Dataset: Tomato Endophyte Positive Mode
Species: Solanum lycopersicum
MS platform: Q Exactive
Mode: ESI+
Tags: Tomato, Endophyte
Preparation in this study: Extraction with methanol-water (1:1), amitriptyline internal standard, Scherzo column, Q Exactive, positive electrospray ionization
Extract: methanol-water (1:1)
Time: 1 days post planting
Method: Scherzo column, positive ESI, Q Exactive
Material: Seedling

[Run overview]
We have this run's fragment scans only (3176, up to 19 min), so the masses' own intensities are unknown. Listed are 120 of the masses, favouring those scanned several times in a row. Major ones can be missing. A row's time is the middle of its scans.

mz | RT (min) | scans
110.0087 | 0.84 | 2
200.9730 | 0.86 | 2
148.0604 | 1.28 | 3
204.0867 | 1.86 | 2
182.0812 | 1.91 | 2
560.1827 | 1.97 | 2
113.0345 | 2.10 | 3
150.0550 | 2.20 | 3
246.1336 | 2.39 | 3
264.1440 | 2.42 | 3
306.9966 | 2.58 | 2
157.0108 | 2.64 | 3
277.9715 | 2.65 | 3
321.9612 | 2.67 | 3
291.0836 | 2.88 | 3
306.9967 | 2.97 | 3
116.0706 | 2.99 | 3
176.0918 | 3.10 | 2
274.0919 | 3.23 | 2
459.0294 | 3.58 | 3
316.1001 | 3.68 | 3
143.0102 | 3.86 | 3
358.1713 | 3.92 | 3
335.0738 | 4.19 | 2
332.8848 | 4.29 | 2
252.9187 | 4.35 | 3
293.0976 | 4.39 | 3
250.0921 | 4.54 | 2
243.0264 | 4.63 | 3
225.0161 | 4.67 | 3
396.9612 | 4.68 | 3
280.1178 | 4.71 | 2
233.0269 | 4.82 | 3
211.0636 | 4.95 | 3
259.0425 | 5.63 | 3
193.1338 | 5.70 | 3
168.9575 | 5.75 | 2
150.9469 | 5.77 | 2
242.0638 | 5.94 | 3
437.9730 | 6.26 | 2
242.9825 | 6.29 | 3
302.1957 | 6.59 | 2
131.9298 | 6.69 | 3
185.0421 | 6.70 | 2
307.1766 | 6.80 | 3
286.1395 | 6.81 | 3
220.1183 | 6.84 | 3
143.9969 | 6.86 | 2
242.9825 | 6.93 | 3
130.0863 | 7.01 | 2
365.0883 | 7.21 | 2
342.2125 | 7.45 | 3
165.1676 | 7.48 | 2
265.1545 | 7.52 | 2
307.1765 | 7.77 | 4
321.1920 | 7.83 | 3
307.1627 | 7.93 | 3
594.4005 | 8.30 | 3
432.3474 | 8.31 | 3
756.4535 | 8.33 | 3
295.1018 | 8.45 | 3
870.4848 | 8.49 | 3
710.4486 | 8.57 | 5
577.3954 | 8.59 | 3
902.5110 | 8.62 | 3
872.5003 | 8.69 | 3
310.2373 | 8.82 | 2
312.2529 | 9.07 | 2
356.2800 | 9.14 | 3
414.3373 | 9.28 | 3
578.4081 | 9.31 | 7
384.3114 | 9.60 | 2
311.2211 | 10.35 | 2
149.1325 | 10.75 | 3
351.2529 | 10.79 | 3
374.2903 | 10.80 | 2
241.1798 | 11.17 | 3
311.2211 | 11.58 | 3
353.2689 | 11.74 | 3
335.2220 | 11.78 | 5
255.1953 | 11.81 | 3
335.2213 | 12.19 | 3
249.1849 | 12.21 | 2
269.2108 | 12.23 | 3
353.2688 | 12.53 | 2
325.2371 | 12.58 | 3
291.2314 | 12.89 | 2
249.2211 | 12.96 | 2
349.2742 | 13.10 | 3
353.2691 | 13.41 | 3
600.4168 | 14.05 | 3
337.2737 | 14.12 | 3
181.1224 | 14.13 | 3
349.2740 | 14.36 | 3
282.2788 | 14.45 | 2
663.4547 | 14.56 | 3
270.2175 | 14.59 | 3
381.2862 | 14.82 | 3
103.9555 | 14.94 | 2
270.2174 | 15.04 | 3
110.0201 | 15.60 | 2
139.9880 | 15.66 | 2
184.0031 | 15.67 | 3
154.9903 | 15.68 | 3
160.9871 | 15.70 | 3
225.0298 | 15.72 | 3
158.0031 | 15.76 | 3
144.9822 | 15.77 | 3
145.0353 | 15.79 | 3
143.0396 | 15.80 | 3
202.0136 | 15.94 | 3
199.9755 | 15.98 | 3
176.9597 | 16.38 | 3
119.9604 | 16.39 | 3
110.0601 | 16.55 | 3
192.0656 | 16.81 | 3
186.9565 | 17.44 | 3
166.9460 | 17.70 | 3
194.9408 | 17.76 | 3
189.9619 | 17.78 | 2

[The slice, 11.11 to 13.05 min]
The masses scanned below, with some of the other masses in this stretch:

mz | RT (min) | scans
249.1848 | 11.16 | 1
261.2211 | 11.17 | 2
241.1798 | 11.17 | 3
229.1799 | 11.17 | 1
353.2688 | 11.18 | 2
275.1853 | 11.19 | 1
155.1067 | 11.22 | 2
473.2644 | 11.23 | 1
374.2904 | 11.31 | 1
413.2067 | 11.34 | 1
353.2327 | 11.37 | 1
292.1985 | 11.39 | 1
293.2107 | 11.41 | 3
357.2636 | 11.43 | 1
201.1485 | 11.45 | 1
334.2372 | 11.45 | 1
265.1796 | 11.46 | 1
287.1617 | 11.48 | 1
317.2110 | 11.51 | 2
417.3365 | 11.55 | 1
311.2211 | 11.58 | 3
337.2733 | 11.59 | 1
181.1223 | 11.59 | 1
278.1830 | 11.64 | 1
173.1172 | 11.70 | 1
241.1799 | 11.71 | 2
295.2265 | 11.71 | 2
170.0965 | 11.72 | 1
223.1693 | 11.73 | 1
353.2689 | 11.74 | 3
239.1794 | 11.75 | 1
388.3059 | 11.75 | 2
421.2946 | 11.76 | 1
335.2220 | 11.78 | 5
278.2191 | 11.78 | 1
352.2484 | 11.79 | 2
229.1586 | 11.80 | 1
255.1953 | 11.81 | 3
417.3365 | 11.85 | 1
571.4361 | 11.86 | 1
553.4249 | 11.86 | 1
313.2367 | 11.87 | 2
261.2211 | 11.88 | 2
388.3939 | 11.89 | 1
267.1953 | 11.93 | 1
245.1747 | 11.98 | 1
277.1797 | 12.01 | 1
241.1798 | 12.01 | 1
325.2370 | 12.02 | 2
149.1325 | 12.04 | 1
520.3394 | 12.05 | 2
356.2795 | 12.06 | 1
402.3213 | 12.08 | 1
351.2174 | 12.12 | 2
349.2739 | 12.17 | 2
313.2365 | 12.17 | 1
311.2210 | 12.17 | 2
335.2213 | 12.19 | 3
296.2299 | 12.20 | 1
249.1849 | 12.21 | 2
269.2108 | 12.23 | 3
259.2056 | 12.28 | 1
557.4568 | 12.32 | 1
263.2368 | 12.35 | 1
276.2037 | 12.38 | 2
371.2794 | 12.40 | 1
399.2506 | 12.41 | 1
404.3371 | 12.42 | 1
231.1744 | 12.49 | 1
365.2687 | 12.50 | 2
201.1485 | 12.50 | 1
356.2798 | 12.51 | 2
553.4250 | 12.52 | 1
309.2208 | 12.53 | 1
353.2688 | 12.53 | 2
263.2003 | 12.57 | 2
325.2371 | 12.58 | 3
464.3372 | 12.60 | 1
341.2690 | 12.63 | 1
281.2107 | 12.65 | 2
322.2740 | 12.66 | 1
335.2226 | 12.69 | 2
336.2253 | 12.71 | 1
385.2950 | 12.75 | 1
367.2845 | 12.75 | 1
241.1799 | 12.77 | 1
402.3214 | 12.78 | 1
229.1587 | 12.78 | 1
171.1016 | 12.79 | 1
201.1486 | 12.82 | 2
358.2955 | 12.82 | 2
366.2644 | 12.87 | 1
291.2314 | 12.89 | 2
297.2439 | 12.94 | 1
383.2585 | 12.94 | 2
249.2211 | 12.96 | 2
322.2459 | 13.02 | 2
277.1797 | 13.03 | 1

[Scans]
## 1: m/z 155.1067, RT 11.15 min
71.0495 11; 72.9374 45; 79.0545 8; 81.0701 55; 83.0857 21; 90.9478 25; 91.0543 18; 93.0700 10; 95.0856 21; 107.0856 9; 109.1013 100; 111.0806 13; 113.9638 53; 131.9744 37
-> Ion C9H15O2+, likely [M+H]+ of C9H14O2; structure open.
Peak formulas, by exact mass: 71.0495 = C4H7O+ loss of C5H8O; 79.0545 = C6H7+ loss of C3H8O2; 81.0701 = C6H9+ loss of C3H6O2; 83.0857 = C6H11+ loss of C3H4O2; 91.0543 = C7H7+; 93.0700 = C7H9+ loss of C2H6O2; 95.0856 = C7H11+ loss of C2H4O2; 107.0856 = C8H11+ loss of CH4O2; 109.1013 = C8H13+ loss of CH2O2; 111.0806 = C7H11O+ loss of C2H4O

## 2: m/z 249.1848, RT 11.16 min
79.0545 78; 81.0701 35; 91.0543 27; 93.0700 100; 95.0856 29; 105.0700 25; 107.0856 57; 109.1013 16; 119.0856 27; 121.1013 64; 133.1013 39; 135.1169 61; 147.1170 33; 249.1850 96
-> Composition C16H25O2+; not identified further.
Peak formulas, by exact mass: 79.0545 = C6H7+; 81.0701 = C6H9+; 91.0543 = C7H7+; 93.0700 = C7H9+; 95.0856 = C7H11+; 105.0700 = C8H9+; 107.0856 = C8H11+; 109.1013 = C8H13+; 119.0856 = C9H11+; 121.1013 = C9H13+; 133.1013 = C10H13+; 135.1169 = C10H15+; 147.1170 = C11H15+; 249.1850 = C16H25O2+ precursor

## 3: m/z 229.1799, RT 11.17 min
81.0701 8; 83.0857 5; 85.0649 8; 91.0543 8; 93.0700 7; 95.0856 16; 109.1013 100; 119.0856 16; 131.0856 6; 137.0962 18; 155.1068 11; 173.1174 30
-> Ion C13H25O3+, likely [M+H]+ of C13H24O3; structure open. Class: Fatty Acyls.
Peak formulas, by exact mass: 81.0701 = C6H9+; 83.0857 = C6H11+; 85.0649 = C5H9O+; 91.0543 = C7H7+; 93.0700 = C7H9+; 95.0856 = C7H11+; 109.1013 = C8H13+; 119.0856 = C9H11+; 131.0856 = C10H11+; 155.1068 = C9H15O2+ loss of C4H10O; 173.1174 = C9H17O3+ loss of C4H8
Ranked candidates for C13H24O3 [M+H]+: butyl 9-oxononanoate, CCCCOC(=O)CCCCCCCC=O, p=0.15; butyl 8-oxononanoate, CCCCOC(=O)CCCCCCC(C)=O, p=0.05; not listed, p=0.80

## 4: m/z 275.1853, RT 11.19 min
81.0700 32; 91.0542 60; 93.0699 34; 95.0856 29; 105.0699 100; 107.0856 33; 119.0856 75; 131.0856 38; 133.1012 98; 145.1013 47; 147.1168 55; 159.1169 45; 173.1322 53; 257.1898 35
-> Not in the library, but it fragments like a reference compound (CC1C2=CC(=O)OC2(O)CC2C1C(O)CC1C(C)(CO)CCCC21C) offset by -76.0313 = -C6H4. Formula C14H26O5, [M+H]+. The formula is firmer than the structure.
Peak formulas, by exact mass: 81.0700 = C6H9+; 91.0542 = C7H7+; 93.0699 = C7H9+; 95.0856 = C7H11+; 105.0699 = C8H9+; 107.0856 = C8H11+; 119.0856 = C9H11+; 131.0856 = C10H11+; 133.1012 = C10H13+; 145.1013 = C11H13+; 147.1168 = C11H15+; 159.1169 = C12H15+; 173.1322 = C13H17+

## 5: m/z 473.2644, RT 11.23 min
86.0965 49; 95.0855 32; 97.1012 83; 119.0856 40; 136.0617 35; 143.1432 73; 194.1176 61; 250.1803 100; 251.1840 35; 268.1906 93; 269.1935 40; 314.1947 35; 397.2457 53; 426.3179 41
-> Low-mass fragments fit 143.1432 C9H19O+, 136.0617 C5H6N5+, 119.0856 C9H11+, 97.1012 C7H13+, 95.0855 C7H11+, 86.0965 C5H12N+. Often a marker: 136.0617 (protonated adenine), 86.0965 (leucine or isoleucine immonium); isomers are possible.

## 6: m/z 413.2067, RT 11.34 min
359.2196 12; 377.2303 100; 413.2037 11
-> Ion C20H35ClNaO5+, likely [M+Na]+ of C20H35ClO5; structure open.
Peak formulas, by exact mass: 377.2303 = C20H34NaO5+ loss of HCl; 413.2037 = C20H35ClNaO5+ precursor
Ranked candidates for C20H35ClO5 [M+Na]+: CCCCC(O)C(O)C=CC1C(O)CC(Cl)C1CCCCCCC(=O)O (in silico), p=0.13; CC(O)CCCC(O)C=CC1C(O)CC(Cl)C1CCCCCCC(=O)O, p=0.05; not listed, p=0.82

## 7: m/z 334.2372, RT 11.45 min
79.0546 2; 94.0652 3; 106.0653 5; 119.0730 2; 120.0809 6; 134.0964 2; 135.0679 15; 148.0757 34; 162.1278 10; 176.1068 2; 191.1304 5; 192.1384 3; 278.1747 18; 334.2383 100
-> Ion C20H32NO3+, likely [M+H]+ of C20H31NO3; structure open.
Peak formulas, by exact mass: 79.0546 = C6H7+; 94.0652 = C6H8N+; 106.0653 = C7H8N+; 120.0809 = C8H10N+; 134.0964 = C9H12N+; 135.0679 = C8H9NO+•; 148.0757 = C9H10NO+; 162.1278 = C11H16N+; 176.1068 = C11H14NO+; 191.1304 = C12H17NO+•; 192.1384 = C12H18NO+; 278.1747 = C16H24NO3+ loss of C4H8; 334.2383 = C20H32NO3+ precursor

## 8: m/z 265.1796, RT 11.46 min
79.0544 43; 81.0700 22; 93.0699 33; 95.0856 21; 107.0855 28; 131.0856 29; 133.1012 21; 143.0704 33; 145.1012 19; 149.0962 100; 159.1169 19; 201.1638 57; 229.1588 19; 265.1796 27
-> A weak lead: FA 16:4;O, C16H24O3, [M+H]+.
Peak formulas, by exact mass: 79.0544 = C6H7+; 81.0700 = C6H9+; 93.0699 = C7H9+; 95.0856 = C7H11+; 107.0855 = C8H11+; 131.0856 = C10H11+; 133.1012 = C10H13+; 143.0704 = C7H11O3+; 145.1012 = C11H13+; 149.0962 = C10H13O+; 159.1169 = C12H15+; 201.1638 = C15H21+ loss of CH2O2 + H2O; 229.1588 = C16H21O+ loss of 2 H2O; 265.1796 = C16H25O3+ precursor

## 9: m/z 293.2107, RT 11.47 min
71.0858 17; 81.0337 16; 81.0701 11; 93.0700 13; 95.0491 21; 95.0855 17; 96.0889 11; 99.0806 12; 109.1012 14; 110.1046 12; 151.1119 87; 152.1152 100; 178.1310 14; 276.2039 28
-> Tentative composition C18H29O3+.
Peak formulas, by exact mass: 71.0858 = C5H11+; 81.0337 = C5H5O+; 81.0701 = C6H9+; 93.0700 = C7H9+; 95.0491 = C6H7O+; 95.0855 = C7H11+; 99.0806 = C6H11O+; 109.1012 = C8H13+; 151.1119 = C10H15O+

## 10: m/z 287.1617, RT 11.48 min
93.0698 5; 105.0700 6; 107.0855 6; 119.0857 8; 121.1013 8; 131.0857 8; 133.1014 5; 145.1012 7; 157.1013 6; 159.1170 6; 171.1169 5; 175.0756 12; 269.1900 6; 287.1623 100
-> Comes out with scan 8, and the two masses fit one molecule, C16H24O3, as [M+H]+ there and [M+Na]+ here. Going by this scan only: Low-mass fragments fit 159.1170 C12H15+, 145.1012 C11H13+, 133.1014 C10H13+, 131.0857 C10H11+, 121.1013 C9H13+, 119.0857 C9H11+, 107.0855 C8H11+, 105.0700 C8H9+, 93.0698 C7H9+.

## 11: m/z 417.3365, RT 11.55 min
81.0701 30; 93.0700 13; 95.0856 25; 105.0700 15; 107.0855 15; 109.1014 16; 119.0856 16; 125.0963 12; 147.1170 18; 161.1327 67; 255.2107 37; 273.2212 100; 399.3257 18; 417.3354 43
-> Likely Tigogenin, CC1CCC2(OC1)OC1CC3C4CCC5CC(O)CCC5(C)C4CCC3(C)C1C2C or a close isomer (C27H44O3, [M+H]+). Class: Prenol lipids.
Peak formulas, by exact mass: 81.0701 = C6H9+; 93.0700 = C7H9+; 95.0856 = C7H11+; 105.0700 = C8H9+; 107.0855 = C8H11+; 109.1014 = C8H13+; 119.0856 = C9H11+; 125.0963 = C8H13O+; 147.1170 = C11H15+; 161.1327 = C12H17+; 255.2107 = C19H27+; 273.2212 = C19H29O+; 399.3257 = C27H43O2+ loss of H2O; 417.3354 = C27H45O3+ precursor
Ranked candidates for C27H44O3 [M+H]+: Tigogenin, CC1CCC2(OC1)OC1CC3C4CCC5CC(O)CCC5(C)C4CCC3(C)C1C2C, p=0.40; CC1CCC2(OC1)OC1CC3C4CCC5CCC(O)CC5(C)C4CCC3(C)C1C2C, p=0.09; Spirostan-23-ol, CC1COC2(OC3CC4C5CCC6CCCCC6(C)C5CCC4(C)C3C2C)C(O)C1, p=0.05; CC1CCC2(OC1)OC1CC3C4CCC5CCCCC5(C)C4CC(O)C3(C)C1C2C, p=0.05; not listed, p=0.41

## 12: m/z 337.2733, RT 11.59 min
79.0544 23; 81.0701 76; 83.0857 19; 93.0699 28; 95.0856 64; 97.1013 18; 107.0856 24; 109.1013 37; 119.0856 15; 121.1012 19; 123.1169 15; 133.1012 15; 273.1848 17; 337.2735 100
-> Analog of FA 20:2; mass difference +27.9949, +CO. So [M+H]+ of C21H36O3. The scaffold is a hypothesis.
Peak formulas, by exact mass: 79.0544 = C6H7+; 81.0701 = C6H9+; 83.0857 = C6H11+; 93.0699 = C7H9+; 95.0856 = C7H11+; 97.1013 = C7H13+; 107.0856 = C8H11+; 109.1013 = C8H13+; 119.0856 = C9H11+; 121.1012 = C9H13+; 123.1169 = C9H15+; 133.1012 = C10H13+; 337.2735 = C21H37O3+ precursor

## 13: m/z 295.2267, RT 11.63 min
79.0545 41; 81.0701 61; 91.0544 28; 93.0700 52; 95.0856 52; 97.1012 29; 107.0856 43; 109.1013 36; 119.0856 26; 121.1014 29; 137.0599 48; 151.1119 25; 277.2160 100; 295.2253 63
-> Level 3: C18H30O3 | [M+H]+ | FA 18:3;O or isomer. Class: fatty acid.
Peak formulas, by exact mass: 79.0545 = C6H7+; 81.0701 = C6H9+; 91.0544 = C7H7+; 93.0700 = C7H9+; 95.0856 = C7H11+; 97.1012 = C7H13+; 107.0856 = C8H11+; 109.1013 = C8H13+; 119.0856 = C9H11+; 121.1014 = C9H13+; 151.1119 = C10H15O+; 277.2160 = C18H29O2+ loss of H2O; 295.2253 = C18H31O3+ precursor

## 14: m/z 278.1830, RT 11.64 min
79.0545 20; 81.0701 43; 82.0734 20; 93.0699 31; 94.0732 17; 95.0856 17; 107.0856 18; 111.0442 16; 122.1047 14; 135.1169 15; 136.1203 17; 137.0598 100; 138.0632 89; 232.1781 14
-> Neutral losses: CH2O2 to 232.1781. Low-mass fragments fit 135.1169 C10H15+, 111.0442 C6H7O2+, 107.0856 C8H11+, 95.0856 C7H11+, 93.0699 C7H9+, 81.0701 C6H9+, 79.0545 C6H7+.

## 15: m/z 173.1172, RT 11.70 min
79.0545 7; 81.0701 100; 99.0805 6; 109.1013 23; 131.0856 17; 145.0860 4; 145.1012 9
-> Ion C9H17O3+, likely [M+H]+ of C9H16O3; structure open.
Peak formulas, by exact mass: 79.0545 = C6H7+; 81.0701 = C6H9+ loss of C3H8O3; 99.0805 = C6H11O+ loss of C3H6O2; 109.1013 = C8H13+ loss of CH2O2 + H2O; 145.0860 = C7H13O3+ loss of C2H4

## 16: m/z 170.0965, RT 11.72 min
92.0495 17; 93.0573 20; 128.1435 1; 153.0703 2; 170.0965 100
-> Level 2: Diphenylamine | C12H11N | [M+H]+ | c1ccc(Nc2ccccc2)cc1. Class: Benzenoids / Benzene and substituted derivatives.
Peak formulas, by exact mass: 92.0495 = C6H6N+ loss of C6H6; 93.0573 = C6H7N+•; 153.0703 = C12H9+ loss of NH3; 170.0965 = C12H12N+ precursor

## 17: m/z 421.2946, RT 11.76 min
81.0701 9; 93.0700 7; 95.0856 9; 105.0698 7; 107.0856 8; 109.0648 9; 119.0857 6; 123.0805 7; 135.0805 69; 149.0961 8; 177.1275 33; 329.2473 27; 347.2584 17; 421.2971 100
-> Composition C25H41O5+; not identified further.
Peak formulas, by exact mass: 81.0701 = C6H9+; 93.0700 = C7H9+; 95.0856 = C7H11+; 105.0698 = C8H9+; 107.0856 = C8H11+; 109.0648 = C7H9O+; 119.0857 = C9H11+; 123.0805 = C8H11O+; 135.0805 = C9H11O+; 149.0961 = C10H13O+; 177.1275 = C12H17O+; 329.2473 = C22H33O2+ loss of C3H8O3; 347.2584 = C22H35O3+ loss of C3H6O2; 421.2971 = C25H41O5+ precursor

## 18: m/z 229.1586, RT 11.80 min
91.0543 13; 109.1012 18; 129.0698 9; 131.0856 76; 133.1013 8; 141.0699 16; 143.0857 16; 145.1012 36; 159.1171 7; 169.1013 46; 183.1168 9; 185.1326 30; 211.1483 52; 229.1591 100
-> Composition C16H21O+; not identified further.
Peak formulas, by exact mass: 91.0543 = C7H7+; 109.1012 = C8H13+; 129.0698 = C10H9+; 131.0856 = C10H11+ loss of C6H10O; 133.1013 = C10H13+ loss of C6H8O; 141.0699 = C11H9+ loss of C5H12O; 143.0857 = C11H11+ loss of C5H10O; 145.1012 = C11H13+ loss of C5H8O; 159.1171 = C12H15+ loss of C4H6O; 169.1013 = C13H13+ loss of C3H8O; 183.1168 = C14H15+ loss of C2H6O; 185.1326 = C14H17+ loss of C2H4O; 211.1483 = C16H19+ loss of H2O; 229.1591 = C16H21O+ precursor

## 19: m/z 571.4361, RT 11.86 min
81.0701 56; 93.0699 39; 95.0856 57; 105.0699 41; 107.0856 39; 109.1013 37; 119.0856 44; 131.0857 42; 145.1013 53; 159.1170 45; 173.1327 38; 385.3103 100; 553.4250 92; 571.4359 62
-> Composition C36H59O5+; not identified further.
Peak formulas, by exact mass: 81.0701 = C6H9+; 93.0699 = C7H9+; 95.0856 = C7H11+; 105.0699 = C8H9+; 107.0856 = C8H11+; 109.1013 = C8H13+; 119.0856 = C9H11+; 131.0857 = C10H11+; 145.1013 = C11H13+; 159.1170 = C12H15+; 173.1327 = C13H17+; 385.3103 = C26H41O2+; 553.4250 = C36H57O4+ loss of H2O; 571.4359 = C36H59O5+ precursor

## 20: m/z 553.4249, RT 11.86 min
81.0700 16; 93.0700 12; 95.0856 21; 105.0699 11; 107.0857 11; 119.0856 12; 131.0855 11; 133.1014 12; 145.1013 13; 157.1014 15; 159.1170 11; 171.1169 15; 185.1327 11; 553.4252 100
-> Tentative composition C36H57O4+.
Peak formulas, by exact mass: 81.0700 = C6H9+; 93.0700 = C7H9+; 95.0856 = C7H11+; 105.0699 = C8H9+; 107.0857 = C8H11+; 119.0856 = C9H11+; 131.0855 = C10H11+; 133.1014 = C10H13+; 145.1013 = C11H13+; 157.1014 = C12H13+; 159.1170 = C12H15+; 171.1169 = C13H15+; 185.1327 = C14H17+; 553.4252 = C36H57O4+ precursor

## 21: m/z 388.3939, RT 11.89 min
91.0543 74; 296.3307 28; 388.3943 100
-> Composition C27H50N+; not identified further. Class: Benzene and substituted derivatives.
Peak formulas, by exact mass: 91.0543 = C7H7+; 296.3307 = C20H42N+ loss of C7H8; 388.3943 = C27H50N+ precursor

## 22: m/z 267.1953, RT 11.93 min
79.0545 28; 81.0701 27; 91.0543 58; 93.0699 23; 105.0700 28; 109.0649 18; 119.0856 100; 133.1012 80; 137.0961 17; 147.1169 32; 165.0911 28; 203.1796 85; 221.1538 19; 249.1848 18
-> Composition C16H27O3+; not identified further.
Peak formulas, by exact mass: 79.0545 = C6H7+; 81.0701 = C6H9+; 91.0543 = C7H7+; 93.0699 = C7H9+; 105.0700 = C8H9+; 109.0649 = C7H9O+; 119.0856 = C9H11+; 133.1012 = C10H13+; 137.0961 = C9H13O+; 147.1169 = C11H15+; 165.0911 = C10H13O2+; 203.1796 = C15H23+ loss of CH2O2 + H2O; 221.1538 = C14H21O2+ loss of C2H6O; 249.1848 = C16H25O2+ loss of H2O

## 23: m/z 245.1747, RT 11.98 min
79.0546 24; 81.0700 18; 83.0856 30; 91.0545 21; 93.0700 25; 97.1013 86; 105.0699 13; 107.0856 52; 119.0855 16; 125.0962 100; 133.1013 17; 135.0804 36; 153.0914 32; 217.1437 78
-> Tentative: Diethyl azelate (C13H24O4, [M+H]+), CCOC(=O)CCCCCCCC(=O)OCC, or a close isomer.
Peak formulas, by exact mass: 81.0700 = C6H9+; 83.0856 = C6H11+; 91.0545 = C7H7+; 93.0700 = C7H9+; 97.1013 = C7H13+; 107.0856 = C8H11+; 125.0962 = C8H13O+; 217.1437 = C11H21O4+ loss of C2H4

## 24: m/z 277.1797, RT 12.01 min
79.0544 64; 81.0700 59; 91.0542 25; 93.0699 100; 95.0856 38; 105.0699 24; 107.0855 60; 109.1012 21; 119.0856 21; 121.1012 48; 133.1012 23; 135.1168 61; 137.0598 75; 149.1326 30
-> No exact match. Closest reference: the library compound, C=C(C(=O)O)C1CCC2(C)CCCC(=C)C2C1O ([M+H]+ 251.1642), shifted by +26.0157 (+C2H2). Formula C17H24O3, [M+H]+. The scaffold is a hypothesis.
Peak formulas, by exact mass: 79.0544 = C6H7+; 81.0700 = C6H9+; 91.0542 = C7H7+; 93.0699 = C7H9+; 95.0856 = C7H11+; 105.0699 = C8H9+; 107.0855 = C8H11+; 109.1012 = C8H13+; 119.0856 = C9H11+; 121.1012 = C9H13+; 133.1012 = C10H13+; 135.1168 = C10H15+; 137.0598 = C8H9O2+; 149.1326 = C11H17+

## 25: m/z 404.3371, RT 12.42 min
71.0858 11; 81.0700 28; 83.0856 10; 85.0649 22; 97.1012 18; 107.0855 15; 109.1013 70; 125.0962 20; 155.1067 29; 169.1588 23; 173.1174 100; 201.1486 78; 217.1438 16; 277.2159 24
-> Ion C22H46NO5+, likely [M+NH4]+ of C22H42O5; structure open.
Peak formulas, by exact mass: 71.0858 = C5H11+; 81.0700 = C6H9+; 83.0856 = C6H11+; 85.0649 = C5H9O+; 97.1012 = C7H13+; 107.0855 = C8H11+; 109.1013 = C8H13+; 125.0962 = C8H13O+; 155.1067 = C9H15O2+; 169.1588 = C11H21O+; 173.1174 = C9H17O3+; 201.1486 = C11H21O3+; 217.1438 = C11H21O4+

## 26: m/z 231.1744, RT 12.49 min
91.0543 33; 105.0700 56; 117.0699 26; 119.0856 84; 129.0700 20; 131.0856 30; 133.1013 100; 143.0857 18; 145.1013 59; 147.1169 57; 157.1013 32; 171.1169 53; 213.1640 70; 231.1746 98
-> Composition C16H23O+; not identified further.
Peak formulas, by exact mass: 91.0543 = C7H7+; 105.0700 = C8H9+; 117.0699 = C9H9+; 119.0856 = C9H11+; 129.0700 = C10H9+; 131.0856 = C10H11+; 133.1013 = C10H13+ loss of C6H10O; 143.0857 = C11H11+ loss of C5H12O; 145.1013 = C11H13+ loss of C5H10O; 147.1169 = C11H15+ loss of C5H8O; 157.1013 = C12H13+ loss of C4H10O; 171.1169 = C13H15+ loss of C3H8O; 213.1640 = C16H21+ loss of H2O; 231.1746 = C16H23O+ precursor

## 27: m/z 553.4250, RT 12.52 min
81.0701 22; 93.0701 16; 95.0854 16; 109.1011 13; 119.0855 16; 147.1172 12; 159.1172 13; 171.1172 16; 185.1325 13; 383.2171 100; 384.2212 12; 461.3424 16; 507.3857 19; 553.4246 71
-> Low-mass fragments fit 171.1172 C13H15+, 159.1172 C12H15+, 147.1172 C11H15+, 119.0855 C9H11+, 109.1011 C8H13+, 95.0854 C7H11+, 93.0701 C7H9+, 81.0701 C6H9+.

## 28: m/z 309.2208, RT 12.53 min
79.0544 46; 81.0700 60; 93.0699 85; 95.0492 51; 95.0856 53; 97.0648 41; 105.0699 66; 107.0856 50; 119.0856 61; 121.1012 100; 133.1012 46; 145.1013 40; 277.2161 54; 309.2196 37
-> Composition C22H29O+; not identified further.
Peak formulas, by exact mass: 79.0544 = C6H7+; 81.0700 = C6H9+; 93.0699 = C7H9+; 95.0492 = C6H7O+; 95.0856 = C7H11+; 97.0648 = C6H9O+; 105.0699 = C8H9+; 107.0856 = C8H11+; 119.0856 = C9H11+; 121.1012 = C9H13+; 133.1012 = C10H13+; 145.1013 = C11H13+; 309.2196 = C22H29O+ precursor
Ranked candidates: CC(C=CC=C(C)C=CC1C(C)=CC(O)CC1(C)C)=CC=CC=O as [M+H-H2O]+, p=0.19; CC(C=CC=C(C)C=CC=CC1=C(C)C=CCC1(C)C)=CC=O as [M+H]+, p=0.11; 2,6,11,15-tetramethyloctadeca-2,4,6,8,10,12,14,16-octaenal, CC=CC(C)=CC=CC(C)=CC=CC=C(C)C=CC=C(C)C=O as [M+H]+, p=0.04; not listed, p=0.66

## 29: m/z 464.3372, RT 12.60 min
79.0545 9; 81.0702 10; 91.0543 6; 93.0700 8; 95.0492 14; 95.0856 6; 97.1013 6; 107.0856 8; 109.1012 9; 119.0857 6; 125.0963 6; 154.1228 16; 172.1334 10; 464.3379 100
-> Tentative composition C27H46NO5+.
Peak formulas, by exact mass: 79.0545 = C6H7+; 81.0702 = C6H9+; 91.0543 = C7H7+; 93.0700 = C7H9+; 95.0492 = C6H7O+; 95.0856 = C7H11+; 97.1013 = C7H13+; 107.0856 = C8H11+; 109.1012 = C8H13+; 119.0857 = C9H11+; 125.0963 = C8H13O+; 154.1228 = C9H16NO+; 172.1334 = C9H18NO2+; 464.3379 = C27H46NO5+ precursor

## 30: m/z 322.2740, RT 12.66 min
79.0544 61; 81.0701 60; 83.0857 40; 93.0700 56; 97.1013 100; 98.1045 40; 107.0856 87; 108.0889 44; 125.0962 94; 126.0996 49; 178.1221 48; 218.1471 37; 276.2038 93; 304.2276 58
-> Composition C20H36NO2+; not identified further.
Peak formulas, by exact mass: 79.0544 = C6H7+; 81.0701 = C6H9+; 83.0857 = C6H11+; 93.0700 = C7H9+; 97.1013 = C7H13+; 107.0856 = C8H11+; 125.0962 = C8H13O+; 178.1221 = C11H16NO+

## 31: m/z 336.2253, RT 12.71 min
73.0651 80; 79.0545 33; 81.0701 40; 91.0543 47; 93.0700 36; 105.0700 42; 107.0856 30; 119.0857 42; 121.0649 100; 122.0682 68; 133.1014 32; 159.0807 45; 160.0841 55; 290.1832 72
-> Composition C20H31O4+; not identified further. What was isolated is the M+1 isotope of that ion.

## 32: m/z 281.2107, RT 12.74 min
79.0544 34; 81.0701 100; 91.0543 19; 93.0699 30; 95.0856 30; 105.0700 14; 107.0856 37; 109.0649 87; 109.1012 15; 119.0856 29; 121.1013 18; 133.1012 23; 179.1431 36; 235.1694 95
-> Ion C17H29O3+, likely [M+H]+ of C17H28O3; structure open.
Peak formulas, by exact mass: 79.0544 = C6H7+; 81.0701 = C6H9+; 91.0543 = C7H7+; 93.0699 = C7H9+; 95.0856 = C7H11+; 105.0700 = C8H9+; 107.0856 = C8H11+; 109.0649 = C7H9O+; 109.1012 = C8H13+; 119.0856 = C9H11+; 121.1013 = C9H13+; 133.1012 = C10H13+; 179.1431 = C12H19O+; 235.1694 = C15H23O2+ loss of C2H6O

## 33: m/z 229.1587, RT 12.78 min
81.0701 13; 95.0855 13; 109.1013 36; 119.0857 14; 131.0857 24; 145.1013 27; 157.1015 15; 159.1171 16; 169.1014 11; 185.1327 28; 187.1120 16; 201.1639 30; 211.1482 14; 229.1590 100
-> Composition C16H21O+; not identified further.
Peak formulas, by exact mass: 81.0701 = C6H9+; 95.0855 = C7H11+; 109.1013 = C8H13+; 119.0857 = C9H11+; 131.0857 = C10H11+ loss of C6H10O; 145.1013 = C11H13+ loss of C5H8O; 157.1015 = C12H13+ loss of C4H8O; 159.1171 = C12H15+ loss of C4H6O; 169.1014 = C13H13+ loss of C3H8O; 185.1327 = C14H17+ loss of C2H4O; 187.1120 = C13H15O+ loss of C3H6; 201.1639 = C15H21+ loss of CO; 211.1482 = C16H19+ loss of H2O; 229.1590 = C16H21O+ precursor

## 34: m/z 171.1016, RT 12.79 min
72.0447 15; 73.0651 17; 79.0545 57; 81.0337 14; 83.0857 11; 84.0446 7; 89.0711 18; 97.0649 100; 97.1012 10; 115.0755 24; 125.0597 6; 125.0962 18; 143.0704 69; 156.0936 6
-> Ion C9H15O3+, likely [M+H]+ of C9H14O3; structure open.
Peak formulas, by exact mass: 73.0651 = C4H9O+ loss of C5H6O2; 79.0545 = C6H7+ loss of C3H8O3; 81.0337 = C5H5O+ loss of C4H10O2; 83.0857 = C6H11+ loss of C3H4O3; 97.0649 = C6H9O+ loss of C3H6O2; 97.1012 = C7H13+ loss of C2H2O3; 115.0755 = C6H11O2+ loss of C3H4O; 125.0597 = C7H9O2+ loss of C2H6O; 125.0962 = C8H13O+ loss of CH2O2; 143.0704 = C7H11O3+ loss of C2H4

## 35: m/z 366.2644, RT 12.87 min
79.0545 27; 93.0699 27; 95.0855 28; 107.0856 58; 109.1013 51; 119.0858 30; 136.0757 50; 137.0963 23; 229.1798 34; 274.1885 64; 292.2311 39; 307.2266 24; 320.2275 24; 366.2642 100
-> Tentative composition C21H36NO4+.
Peak formulas, by exact mass: 79.0545 = C6H7+; 93.0699 = C7H9+; 95.0855 = C7H11+; 107.0856 = C8H11+; 109.1013 = C8H13+; 119.0858 = C9H11+; 136.0757 = C8H10NO+; 137.0963 = C9H13O+; 229.1798 = C13H25O3+; 307.2266 = C19H31O3+ loss of C2H5NO; 366.2642 = C21H36NO4+ precursor

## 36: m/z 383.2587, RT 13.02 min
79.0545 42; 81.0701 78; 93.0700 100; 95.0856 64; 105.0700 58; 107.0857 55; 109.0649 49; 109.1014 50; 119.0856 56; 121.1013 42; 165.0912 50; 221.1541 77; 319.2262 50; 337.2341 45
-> Composition C25H35O3+; not identified further. Class: Prenol lipids.
Peak formulas, by exact mass: 79.0545 = C6H7+; 81.0701 = C6H9+; 93.0700 = C7H9+; 95.0856 = C7H11+; 105.0700 = C8H9+; 107.0857 = C8H11+; 109.0649 = C7H9O+; 109.1014 = C8H13+; 119.0856 = C9H11+; 121.1013 = C9H13+; 165.0912 = C10H13O2+; 221.1541 = C14H21O2+; 319.2262 = C20H31O3+ loss of C5H4

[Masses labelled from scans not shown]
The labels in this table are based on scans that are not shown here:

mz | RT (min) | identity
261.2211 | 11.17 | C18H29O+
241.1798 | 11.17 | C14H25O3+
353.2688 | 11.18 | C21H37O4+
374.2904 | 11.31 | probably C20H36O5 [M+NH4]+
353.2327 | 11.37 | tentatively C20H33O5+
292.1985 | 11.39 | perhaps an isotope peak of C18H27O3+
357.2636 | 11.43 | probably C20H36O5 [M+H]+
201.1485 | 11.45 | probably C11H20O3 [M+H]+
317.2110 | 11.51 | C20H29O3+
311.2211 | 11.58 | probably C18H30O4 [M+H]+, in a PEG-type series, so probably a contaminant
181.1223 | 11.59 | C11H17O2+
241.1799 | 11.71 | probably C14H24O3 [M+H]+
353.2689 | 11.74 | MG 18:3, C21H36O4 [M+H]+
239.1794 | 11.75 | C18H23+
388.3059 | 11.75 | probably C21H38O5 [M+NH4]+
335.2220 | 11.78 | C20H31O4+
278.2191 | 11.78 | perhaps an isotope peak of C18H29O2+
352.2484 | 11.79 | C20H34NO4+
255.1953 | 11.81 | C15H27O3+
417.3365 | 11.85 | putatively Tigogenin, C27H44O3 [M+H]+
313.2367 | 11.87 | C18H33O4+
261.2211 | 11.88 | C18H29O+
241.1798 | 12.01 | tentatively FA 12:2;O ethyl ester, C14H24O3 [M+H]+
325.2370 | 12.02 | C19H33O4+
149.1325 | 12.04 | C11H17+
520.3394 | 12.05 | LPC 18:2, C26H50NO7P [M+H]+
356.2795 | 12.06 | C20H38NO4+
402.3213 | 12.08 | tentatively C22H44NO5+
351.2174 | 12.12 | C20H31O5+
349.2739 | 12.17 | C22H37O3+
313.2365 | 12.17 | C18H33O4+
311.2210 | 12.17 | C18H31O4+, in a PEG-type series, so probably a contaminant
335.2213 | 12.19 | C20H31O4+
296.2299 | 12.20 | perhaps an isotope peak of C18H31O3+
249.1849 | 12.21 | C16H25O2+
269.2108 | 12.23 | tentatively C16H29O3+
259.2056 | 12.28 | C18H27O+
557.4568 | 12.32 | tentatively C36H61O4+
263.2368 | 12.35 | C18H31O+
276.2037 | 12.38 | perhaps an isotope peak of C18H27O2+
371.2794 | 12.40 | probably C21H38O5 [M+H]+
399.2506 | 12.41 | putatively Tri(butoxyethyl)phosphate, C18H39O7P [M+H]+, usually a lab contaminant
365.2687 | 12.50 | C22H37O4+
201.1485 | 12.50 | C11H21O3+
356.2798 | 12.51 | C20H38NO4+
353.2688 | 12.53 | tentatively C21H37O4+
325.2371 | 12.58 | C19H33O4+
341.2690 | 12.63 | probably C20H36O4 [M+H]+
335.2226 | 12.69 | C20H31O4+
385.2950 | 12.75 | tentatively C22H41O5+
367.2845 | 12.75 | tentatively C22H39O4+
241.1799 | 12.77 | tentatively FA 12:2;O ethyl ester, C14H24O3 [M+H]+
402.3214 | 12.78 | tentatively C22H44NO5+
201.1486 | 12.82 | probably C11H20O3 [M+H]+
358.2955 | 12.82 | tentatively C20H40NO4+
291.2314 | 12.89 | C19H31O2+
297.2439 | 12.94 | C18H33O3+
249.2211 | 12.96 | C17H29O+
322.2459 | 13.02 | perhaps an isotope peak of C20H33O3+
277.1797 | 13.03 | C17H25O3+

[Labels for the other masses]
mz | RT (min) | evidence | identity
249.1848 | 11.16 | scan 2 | C16H25O2+
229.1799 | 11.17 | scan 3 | probably C13H24O3 [M+H]+
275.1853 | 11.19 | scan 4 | probably C14H26O5 [M+H]+
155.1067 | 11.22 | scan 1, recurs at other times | probably C9H14O2 [M+H]+ (perhaps background, or a peak's tail)
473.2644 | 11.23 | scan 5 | not assigned
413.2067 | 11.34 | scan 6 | probably C20H35ClO5 [M+Na]+
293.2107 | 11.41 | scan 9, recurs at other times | tentatively C18H29O3+ (perhaps background, or a peak's tail)
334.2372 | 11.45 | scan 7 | probably C20H31NO3 [M+H]+
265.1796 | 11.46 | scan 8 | tentatively FA 16:4;O, C16H24O3 [M+H]+
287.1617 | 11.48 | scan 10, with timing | probably [M+Na]+ of the molecule that gives 265.1796 (tentatively FA 16:4;O)
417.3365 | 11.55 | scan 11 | likely Tigogenin or an isomer, C27H44O3 [M+H]+
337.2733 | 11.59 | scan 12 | probably C21H36O3 [M+H]+
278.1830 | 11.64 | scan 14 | not assigned
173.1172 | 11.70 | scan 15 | probably C9H16O3 [M+H]+
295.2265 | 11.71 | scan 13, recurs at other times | tentatively FA 18:3;O or an isomer, C18H30O3 [M+H]+ (perhaps background, or a peak's tail)
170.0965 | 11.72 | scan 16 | putatively Diphenylamine, C12H11N [M+H]+
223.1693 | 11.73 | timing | probably [M+H-H2O]+ of the molecule that gives 241.1799 (C14H24O3)
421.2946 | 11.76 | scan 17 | C25H41O5+
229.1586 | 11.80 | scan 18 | C16H21O+
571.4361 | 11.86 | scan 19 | C36H59O5+
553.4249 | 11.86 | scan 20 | tentatively C36H57O4+
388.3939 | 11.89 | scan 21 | C27H50N+
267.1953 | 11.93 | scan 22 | C16H27O3+, in a PEG-type series, so probably a contaminant
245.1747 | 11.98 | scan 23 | tentatively Diethyl azelate or an isomer, C13H24O4 [M+H]+, usually a lab contaminant
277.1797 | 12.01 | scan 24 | probably C17H24O3 [M+H]+
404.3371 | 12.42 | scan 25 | probably C22H42O5 [M+NH4]+
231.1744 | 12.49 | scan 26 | C16H23O+
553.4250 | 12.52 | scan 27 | not assigned
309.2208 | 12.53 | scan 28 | C22H29O+
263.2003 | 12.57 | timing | probably [M+H-H2O]+ of the molecule that gives 281.2107 (C17H28O3)
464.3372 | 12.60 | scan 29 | tentatively C27H46NO5+
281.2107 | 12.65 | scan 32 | probably C17H28O3 [M+H]+
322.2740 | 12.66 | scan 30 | C20H36NO2+
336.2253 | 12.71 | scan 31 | perhaps an isotope peak of C20H31O4+
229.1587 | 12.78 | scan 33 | C16H21O+
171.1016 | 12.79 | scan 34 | probably C9H14O3 [M+H]+
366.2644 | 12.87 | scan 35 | tentatively C21H36NO4+
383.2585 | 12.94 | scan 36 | C25H35O3+

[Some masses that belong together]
- At 11.46 min, 2 masses probably come from one molecule, tentatively FA 16:4;O (C16H24O3): 265.1796 [M+H]+ and 287.1617 [M+Na]+.
- At 11.71 min, 2 masses probably come from one molecule, C14H24O3: 241.1799 [M+H]+ and 223.1693 [M+H-H2O]+.
- At 12.65 min, 2 masses probably come from one molecule, C17H28O3: 281.2107 [M+H]+ and 263.2003 [M+H-H2O]+.